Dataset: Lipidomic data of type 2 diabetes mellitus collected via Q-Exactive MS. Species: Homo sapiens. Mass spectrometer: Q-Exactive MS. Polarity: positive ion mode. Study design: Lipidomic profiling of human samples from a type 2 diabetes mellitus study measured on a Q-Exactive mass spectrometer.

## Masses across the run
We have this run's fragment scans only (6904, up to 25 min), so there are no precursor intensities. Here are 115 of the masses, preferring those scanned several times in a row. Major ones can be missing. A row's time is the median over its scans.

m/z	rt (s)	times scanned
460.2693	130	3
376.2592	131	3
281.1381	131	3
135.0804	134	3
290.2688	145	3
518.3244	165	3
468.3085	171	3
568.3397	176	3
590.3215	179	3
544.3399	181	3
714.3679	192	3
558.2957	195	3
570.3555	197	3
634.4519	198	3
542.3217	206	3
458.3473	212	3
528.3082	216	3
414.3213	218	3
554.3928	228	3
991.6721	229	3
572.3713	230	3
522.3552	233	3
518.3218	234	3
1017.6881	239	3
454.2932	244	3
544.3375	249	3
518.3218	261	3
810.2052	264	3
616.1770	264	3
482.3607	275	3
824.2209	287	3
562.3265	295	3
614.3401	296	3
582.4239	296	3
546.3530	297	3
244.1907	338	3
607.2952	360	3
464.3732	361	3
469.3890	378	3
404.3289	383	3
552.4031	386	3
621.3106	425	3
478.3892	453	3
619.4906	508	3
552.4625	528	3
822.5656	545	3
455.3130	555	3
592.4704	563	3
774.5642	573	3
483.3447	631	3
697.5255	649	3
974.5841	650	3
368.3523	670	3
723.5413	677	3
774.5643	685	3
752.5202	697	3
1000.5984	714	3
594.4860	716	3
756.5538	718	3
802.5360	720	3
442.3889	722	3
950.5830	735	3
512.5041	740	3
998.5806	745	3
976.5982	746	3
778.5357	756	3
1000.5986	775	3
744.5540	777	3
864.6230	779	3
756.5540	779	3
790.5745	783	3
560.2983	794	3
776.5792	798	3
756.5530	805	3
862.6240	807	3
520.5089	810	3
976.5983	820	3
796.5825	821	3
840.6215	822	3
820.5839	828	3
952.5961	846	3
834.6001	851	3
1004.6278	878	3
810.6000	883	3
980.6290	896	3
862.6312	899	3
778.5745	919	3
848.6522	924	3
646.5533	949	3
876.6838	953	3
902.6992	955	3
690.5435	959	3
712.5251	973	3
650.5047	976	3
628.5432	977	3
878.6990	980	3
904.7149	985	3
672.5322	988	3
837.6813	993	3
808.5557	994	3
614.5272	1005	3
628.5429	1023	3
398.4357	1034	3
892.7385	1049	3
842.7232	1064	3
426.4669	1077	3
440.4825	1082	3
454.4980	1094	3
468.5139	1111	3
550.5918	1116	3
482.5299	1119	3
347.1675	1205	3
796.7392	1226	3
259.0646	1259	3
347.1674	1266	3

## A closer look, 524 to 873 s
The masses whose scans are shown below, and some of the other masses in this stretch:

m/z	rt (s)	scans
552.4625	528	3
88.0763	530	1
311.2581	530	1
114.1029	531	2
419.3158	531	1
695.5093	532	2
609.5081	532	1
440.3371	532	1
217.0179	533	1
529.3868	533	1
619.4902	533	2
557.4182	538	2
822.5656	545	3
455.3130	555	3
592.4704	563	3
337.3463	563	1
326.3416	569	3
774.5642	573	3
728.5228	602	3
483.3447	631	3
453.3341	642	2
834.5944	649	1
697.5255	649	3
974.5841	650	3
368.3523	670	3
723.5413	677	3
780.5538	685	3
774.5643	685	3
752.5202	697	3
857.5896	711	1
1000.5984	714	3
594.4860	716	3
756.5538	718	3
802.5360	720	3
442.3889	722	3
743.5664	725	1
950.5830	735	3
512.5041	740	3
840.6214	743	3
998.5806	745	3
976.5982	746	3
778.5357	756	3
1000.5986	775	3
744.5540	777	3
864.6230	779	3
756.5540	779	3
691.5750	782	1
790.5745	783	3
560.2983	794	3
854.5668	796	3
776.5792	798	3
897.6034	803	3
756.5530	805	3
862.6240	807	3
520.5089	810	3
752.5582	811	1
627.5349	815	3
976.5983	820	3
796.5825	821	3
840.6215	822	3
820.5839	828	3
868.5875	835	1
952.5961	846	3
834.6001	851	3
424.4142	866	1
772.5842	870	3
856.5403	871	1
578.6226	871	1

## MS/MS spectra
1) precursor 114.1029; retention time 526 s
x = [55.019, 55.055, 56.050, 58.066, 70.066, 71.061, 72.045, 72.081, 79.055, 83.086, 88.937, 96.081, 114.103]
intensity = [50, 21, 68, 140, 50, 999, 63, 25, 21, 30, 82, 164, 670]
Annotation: Likely formula C5H11N3 ([M+H]+, ion C5H12N3+). Confidence 0.73.
Peak assignments: 114.103 C5H12N3+ (precursor) | 71.061 C3H7N2+ (C2H5N lost) | 70.066 C4H8N+ (CH4N2 lost) | 58.066 C3H8N+ (C2H4N2 lost) | 56.050 C3H6N+ (C2H6N2 lost)

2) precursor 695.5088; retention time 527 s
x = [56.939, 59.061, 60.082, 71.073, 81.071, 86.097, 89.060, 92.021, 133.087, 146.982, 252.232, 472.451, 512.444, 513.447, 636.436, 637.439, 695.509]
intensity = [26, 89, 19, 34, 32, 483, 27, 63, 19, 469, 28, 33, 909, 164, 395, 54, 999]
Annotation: Composition C37H73N2NaO6P+; not identified further.

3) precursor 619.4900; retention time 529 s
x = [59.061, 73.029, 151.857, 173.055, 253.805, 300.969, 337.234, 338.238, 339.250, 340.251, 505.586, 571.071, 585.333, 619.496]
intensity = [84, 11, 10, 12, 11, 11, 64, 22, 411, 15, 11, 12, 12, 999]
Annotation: Best ion formula, uncertain: C36H68NaO6+. A better scan would help confirm this.

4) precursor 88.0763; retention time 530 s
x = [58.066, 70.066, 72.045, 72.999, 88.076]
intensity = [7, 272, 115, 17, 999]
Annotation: Likely formula C4H9NO ([M+H]+, ion C4H10NO+). Confidence 0.83.
Peak assignments: 88.076 C4H10NO+ (precursor) | 72.045 C3H6NO+ (CH4 lost) | 70.066 C4H8N+ (H2O lost)

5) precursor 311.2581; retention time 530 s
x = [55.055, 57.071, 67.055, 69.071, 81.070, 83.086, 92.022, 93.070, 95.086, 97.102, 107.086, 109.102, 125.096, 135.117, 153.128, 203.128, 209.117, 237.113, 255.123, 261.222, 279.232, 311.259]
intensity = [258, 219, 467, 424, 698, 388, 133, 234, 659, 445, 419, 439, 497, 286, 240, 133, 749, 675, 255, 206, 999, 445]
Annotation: Composition C19H35O3+; not identified further. Confidence 1.00.
Peak assignments: 311.259 C19H35O3+ (precursor) | 279.232 C18H31O2+ (CH4O lost) | 261.222 C18H29O+ | 153.128 C10H17O+ | 135.117 C10H15+ | 125.096 C8H13O+ | 109.102 C8H13+ | 107.086 C8H11+ | 97.102 C7H13+ | 95.086 C7H11+ | 93.070 C7H9+ | 83.086 C6H11+ | 81.070 C6H9+ | 69.071 C5H9+ | 67.055 C5H7+ | 57.071 C4H9+ | 55.055 C4H7+

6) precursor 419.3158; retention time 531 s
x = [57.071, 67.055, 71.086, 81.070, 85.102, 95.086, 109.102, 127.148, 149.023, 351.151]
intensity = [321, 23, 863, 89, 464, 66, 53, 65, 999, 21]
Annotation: Likely formula C26H42O4 ([M+H]+, ion C26H43O4+). Confidence 0.97. Likely class: Benzene and substituted derivatives.
Peak assignments: 149.023 C8H5O3+ | 127.148 C9H19+ | 109.102 C8H13+ | 95.086 C7H11+ | 85.102 C6H13+ | 81.070 C6H9+ | 71.086 C5H11+ | 57.071 C4H9+

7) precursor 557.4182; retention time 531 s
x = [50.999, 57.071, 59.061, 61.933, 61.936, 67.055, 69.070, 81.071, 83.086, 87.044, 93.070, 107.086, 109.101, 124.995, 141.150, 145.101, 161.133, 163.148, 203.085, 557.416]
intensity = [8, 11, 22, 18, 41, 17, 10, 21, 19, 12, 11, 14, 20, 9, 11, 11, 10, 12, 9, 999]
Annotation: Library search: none. No confident formula. Small ions: 163.148 C12H19+, 161.133 C12H17+, 109.101 C8H13+, 107.086 C8H11+, 93.070 C7H9+, 87.044 C4H7O2+, 83.086 C6H11+, 81.071 C6H9+, 69.070 C5H9+, 67.055 C5H7+, 59.061 C2H7N2+.

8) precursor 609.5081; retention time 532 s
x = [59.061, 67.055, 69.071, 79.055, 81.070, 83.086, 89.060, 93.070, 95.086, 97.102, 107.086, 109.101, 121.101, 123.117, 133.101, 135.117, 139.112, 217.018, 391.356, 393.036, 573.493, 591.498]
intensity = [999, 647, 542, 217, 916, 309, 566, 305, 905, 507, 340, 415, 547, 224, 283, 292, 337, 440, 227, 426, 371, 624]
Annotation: Best ion formula, uncertain: C37H69O6+. Confidence 0.54.
Peak assignments: 139.112 C9H15O+ | 135.117 C10H15+ | 133.101 C10H13+ | 123.117 C9H15+ | 121.101 C9H13+ | 109.101 C8H13+ | 107.086 C8H11+ | 97.102 C7H13+ | 95.086 C7H11+ | 93.070 C7H9+ | 83.086 C6H11+ | 81.070 C6H9+ | 79.055 C6H7+ | 69.071 C5H9+ | 67.055 C5H7+

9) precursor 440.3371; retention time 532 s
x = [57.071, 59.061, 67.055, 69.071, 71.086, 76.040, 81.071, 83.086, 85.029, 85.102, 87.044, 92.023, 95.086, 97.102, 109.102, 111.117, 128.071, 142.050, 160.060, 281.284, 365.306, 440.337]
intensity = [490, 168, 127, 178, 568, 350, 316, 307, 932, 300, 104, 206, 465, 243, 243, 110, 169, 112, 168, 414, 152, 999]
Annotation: Best ion formula, uncertain: C25H46NO5+. Confidence 0.59.
Peak assignments: 440.337 C25H46NO5+ (precursor) | 365.306 C23H41O3+ (C2H5NO2 lost) | 281.284 C19H37O+ | 160.060 C6H10NO4+ | 142.050 C6H8NO3+ | 128.071 C6H10NO2+ | 111.117 C8H15+ | 109.102 C8H13+ | 97.102 C7H13+ | 95.086 C7H11+ | 87.044 C4H7O2+ | 85.102 C6H13+ | 85.029 C4H5O2+ | 83.086 C6H11+ | 81.071 C6H9+ | 76.040 C2H6NO2+ | 71.086 C5H11+ | 69.071 C5H9+ | 67.055 C5H7+ | 57.071 C4H9+

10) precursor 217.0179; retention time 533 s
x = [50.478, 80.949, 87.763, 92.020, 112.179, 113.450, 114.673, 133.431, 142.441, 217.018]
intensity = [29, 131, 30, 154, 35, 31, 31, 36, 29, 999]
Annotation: Reads as inorganic or metal-containing ion. A better scan would help confirm this. Confidence 0.78.

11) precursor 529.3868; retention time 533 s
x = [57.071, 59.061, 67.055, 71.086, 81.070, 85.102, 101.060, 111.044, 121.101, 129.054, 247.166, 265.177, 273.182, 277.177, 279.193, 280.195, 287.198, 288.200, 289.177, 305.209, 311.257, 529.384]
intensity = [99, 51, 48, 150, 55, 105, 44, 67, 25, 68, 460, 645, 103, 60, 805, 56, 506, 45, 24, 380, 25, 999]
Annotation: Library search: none. No confident formula. Small ions: 111.044 C6H7O2+, 101.060 C5H9O2+, 85.102 C6H13+, 81.070 C6H9+, 71.086 C5H11+, 67.055 C5H7+, 59.061 C2H7N2+.

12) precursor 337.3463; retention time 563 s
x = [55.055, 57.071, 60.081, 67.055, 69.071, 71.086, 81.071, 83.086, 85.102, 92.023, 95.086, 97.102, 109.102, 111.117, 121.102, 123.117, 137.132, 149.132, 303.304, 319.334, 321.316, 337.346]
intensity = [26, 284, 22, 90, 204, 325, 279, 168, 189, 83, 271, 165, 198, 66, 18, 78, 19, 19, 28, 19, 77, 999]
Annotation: Composition C23H45O+; not identified further. Confidence 0.94.
Structure candidates for C23H46O2 [M+H-H2O]+, most likely first: 6-Hydroxy-4-tricosanone, CCCCCCCCCCCCCCCCCC(O)CC(=O)CCC, p=11% | CCCCCCCCCCCCCCCCCCCC(=O)CCCO (in silico), p=4% | none of these, p=85%
Peak assignments: 337.346 C23H45O+ (precursor) | 321.316 C22H41O+ (CH4 lost) | 149.132 C11H17+ | 137.132 C10H17+ | 123.117 C9H15+ | 121.102 C9H13+ | 111.117 C8H15+ | 109.102 C8H13+ | 97.102 C7H13+ | 95.086 C7H11+ | 85.102 C6H13+ | 83.086 C6H11+ | 81.071 C6H9+ | 71.086 C5H11+ | 69.071 C5H9+ | 67.055 C5H7+ | 57.071 C4H9+ | 55.055 C4H7+

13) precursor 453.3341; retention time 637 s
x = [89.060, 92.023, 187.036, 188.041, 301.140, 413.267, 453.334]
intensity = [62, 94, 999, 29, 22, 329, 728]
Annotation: Composition C28H46NaO3+; not identified further. Another ion of the same compound would help confirm this. Confidence 0.95.
Peak assignments: 453.334 C28H46NaO3+ (precursor) | 187.036 C9H8NaO3+

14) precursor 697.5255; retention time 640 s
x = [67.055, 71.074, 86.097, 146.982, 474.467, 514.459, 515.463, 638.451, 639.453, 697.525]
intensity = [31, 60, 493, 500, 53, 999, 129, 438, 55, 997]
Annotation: Composition C37H75N2NaO6P+; not identified further. Confidence 0.99. Likely class: Sphingolipids.
Peak assignments: 697.525 C37H75N2NaO6P+ (precursor) | 514.459 C32H61NNaO2+ | 474.467 C30H61NNaO+ | 146.982 C2H5NaO4P+ | 86.097 C5H12N+

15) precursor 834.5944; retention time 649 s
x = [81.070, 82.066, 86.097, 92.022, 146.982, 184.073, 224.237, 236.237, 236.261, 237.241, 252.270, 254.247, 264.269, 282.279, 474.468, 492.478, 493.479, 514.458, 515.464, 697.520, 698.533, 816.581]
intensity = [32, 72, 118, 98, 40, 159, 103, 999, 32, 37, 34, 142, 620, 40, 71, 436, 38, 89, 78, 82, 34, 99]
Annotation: Likely formula C44H83NO13 ([M+H]+, ion C44H84NO13+). Confidence 0.95. Likely class: Sphingolipids.
Peak assignments: 492.478 C32H62NO2+ | 474.468 C32H60NO+ | 264.269 C18H34N+ | 236.237 C16H30N+ | 86.097 C5H12N+ | 82.066 C5H8N+

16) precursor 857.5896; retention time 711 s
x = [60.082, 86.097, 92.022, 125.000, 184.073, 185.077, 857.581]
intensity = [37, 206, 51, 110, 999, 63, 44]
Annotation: Likely the lipid PC 42:9 (C50H82NO8P, [M+H]+). The selected precursor is its M+1 isotope peak. Confidence 0.76.

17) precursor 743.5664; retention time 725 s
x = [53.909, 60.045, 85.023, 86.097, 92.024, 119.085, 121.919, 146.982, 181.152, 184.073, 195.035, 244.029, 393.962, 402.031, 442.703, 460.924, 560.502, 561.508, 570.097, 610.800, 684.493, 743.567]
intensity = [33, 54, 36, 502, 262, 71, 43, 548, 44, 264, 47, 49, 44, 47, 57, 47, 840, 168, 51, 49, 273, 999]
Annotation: [M+Na]+ of SM 34:0;O3, C39H81N2O7P. Confidence 0.92.
Peak assignments: 743.567 C39H81N2NaO7P+ (precursor) | 560.502 C34H67NNaO3+ | 146.982 C2H5NaO4P+ | 119.085 C9H11+ | 86.097 C5H12N+ | 60.045 C2H6NO+

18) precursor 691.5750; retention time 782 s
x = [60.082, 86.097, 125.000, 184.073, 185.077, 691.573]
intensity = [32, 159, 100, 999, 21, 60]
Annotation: [M+H]+ of SM 33:0;O2, C38H79N2O6P (rule-based lipid annotation).
Peak assignments: 691.573 C38H80N2O6P+ (precursor) | 184.073 C5H15NO4P+ | 125.000 C2H6O4P+ | 86.097 C5H12N+

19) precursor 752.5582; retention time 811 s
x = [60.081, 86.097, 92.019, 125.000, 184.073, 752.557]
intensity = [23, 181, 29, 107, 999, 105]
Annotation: Composition C43H79NO7P+; not identified further. Confidence 0.99.
Peak assignments: 752.557 C43H79NO7P+ (precursor) | 184.073 C5H15NO4P+ | 125.000 C2H6O4P+ | 86.097 C5H12N+

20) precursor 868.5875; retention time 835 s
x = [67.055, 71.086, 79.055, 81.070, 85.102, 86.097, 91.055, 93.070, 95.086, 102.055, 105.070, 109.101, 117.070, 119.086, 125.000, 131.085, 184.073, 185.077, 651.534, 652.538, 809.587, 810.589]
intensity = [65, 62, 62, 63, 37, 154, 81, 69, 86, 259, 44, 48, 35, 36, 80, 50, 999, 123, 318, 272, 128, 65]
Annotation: Level 4: C51H83NO8P+.
Peak assignments: 809.587 C50H82O6P+ (CHNO2 lost) | 184.073 C5H15NO4P+ | 131.085 C10H11+ | 125.000 C2H6O4P+ | 109.101 C8H13+ | 105.070 C8H9+ | 102.055 C4H8NO2+ | 95.086 C7H11+ | 93.070 C7H9+ | 91.055 C7H7+ | 86.097 C5H12N+ | 81.070 C6H9+ | 79.055 C6H7+ | 71.086 C5H11+ | 67.055 C5H7+

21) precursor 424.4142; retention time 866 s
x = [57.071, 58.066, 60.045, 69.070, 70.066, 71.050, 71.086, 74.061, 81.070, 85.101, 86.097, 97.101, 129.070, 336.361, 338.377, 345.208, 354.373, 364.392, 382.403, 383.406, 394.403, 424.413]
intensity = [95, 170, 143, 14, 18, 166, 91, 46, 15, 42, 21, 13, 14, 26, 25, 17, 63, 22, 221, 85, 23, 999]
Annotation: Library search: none. No confident formula. Small ions: 129.070 C10H9+, 97.101 C7H13+, 86.097 C5H12N+, 85.101 C6H13+, 81.070 C6H9+, 74.061 C3H8NO+, 71.086 C5H11+, 71.050 C4H7O+, 70.066 C4H8N+, 69.070 C5H9+.

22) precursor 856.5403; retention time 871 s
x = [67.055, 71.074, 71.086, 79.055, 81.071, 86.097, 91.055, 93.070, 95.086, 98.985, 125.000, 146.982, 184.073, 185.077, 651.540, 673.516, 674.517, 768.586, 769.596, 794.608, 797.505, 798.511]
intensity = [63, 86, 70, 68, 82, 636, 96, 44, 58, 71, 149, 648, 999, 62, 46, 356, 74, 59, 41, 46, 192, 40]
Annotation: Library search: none. No confident formula. Small ions: 95.086 C7H11+, 91.055 C7H7+, 86.097 C5H12N+, 81.071 C6H9+, 79.055 C6H7+, 67.055 C5H7+.

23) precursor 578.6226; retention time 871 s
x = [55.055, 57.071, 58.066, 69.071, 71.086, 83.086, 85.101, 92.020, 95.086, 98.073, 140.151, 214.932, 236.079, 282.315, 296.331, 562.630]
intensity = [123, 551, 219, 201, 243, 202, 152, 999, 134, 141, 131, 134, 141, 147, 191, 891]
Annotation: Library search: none. No confident formula. Small ions: 95.086 C7H11+, 85.101 C6H13+, 83.086 C6H11+, 71.086 C5H11+, 69.071 C5H9+.

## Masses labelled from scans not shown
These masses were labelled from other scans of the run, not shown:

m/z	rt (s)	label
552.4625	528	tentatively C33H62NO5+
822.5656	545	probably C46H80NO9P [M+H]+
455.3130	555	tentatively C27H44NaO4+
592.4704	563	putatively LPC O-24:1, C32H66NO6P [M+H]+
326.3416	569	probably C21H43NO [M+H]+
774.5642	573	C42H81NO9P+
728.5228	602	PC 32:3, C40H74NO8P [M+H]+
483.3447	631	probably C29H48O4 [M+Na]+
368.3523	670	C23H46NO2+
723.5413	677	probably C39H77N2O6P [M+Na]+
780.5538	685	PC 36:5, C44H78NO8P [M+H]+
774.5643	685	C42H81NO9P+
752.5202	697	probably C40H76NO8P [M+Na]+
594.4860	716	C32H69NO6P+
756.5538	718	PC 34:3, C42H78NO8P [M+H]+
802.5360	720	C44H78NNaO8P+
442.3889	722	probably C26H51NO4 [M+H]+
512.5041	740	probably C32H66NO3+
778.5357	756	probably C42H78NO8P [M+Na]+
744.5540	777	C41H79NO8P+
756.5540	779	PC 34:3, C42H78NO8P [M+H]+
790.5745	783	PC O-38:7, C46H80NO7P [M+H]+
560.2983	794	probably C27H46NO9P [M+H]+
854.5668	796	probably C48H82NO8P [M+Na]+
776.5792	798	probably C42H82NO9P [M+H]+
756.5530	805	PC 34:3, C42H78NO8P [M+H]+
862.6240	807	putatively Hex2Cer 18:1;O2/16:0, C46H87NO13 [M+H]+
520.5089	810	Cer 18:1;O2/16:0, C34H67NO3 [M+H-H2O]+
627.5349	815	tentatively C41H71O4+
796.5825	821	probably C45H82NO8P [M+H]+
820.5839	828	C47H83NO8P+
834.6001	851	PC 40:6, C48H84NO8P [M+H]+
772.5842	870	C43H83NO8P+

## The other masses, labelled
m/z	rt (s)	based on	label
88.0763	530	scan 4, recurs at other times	probably C4H9NO [M+H]+ (perhaps background, or a peak's tail)
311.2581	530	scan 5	C19H35O3+
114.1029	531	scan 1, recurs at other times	probably C5H11N3 [M+H]+ (perhaps background, or a peak's tail)
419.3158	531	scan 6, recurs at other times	probably C26H42O4 [M+H]+ (perhaps background, or a peak's tail)
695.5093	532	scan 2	probably C37H73N2NaO6P+
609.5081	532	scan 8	tentatively C37H69O6+
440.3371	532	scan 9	tentatively C25H46NO5+
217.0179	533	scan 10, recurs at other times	probably an inorganic or metal-containing ion (perhaps background, or a peak's tail)
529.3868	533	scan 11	not assigned
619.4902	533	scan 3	tentatively C36H68NaO6+
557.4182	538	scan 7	not assigned
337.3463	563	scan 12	C23H45O+
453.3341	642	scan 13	probably C28H46NaO3+
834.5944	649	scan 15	probably C44H83NO13 [M+H]+
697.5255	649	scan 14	C37H75N2NaO6P+
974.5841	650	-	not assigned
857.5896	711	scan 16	perhaps an isotope peak of C50H83NO8P+
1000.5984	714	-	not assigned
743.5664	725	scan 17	SM 34:0;O3, C39H81N2O7P [M+Na]+
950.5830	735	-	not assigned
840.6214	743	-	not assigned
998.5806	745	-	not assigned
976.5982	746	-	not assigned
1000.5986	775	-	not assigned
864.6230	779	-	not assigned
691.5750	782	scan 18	SM 33:0;O2, C38H79N2O6P [M+H]+
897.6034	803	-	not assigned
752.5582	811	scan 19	C43H79NO7P+
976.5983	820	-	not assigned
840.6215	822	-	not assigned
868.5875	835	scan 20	C51H83NO8P+
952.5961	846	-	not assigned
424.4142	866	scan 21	not assigned
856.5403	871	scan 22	not assigned
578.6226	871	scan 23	not assigned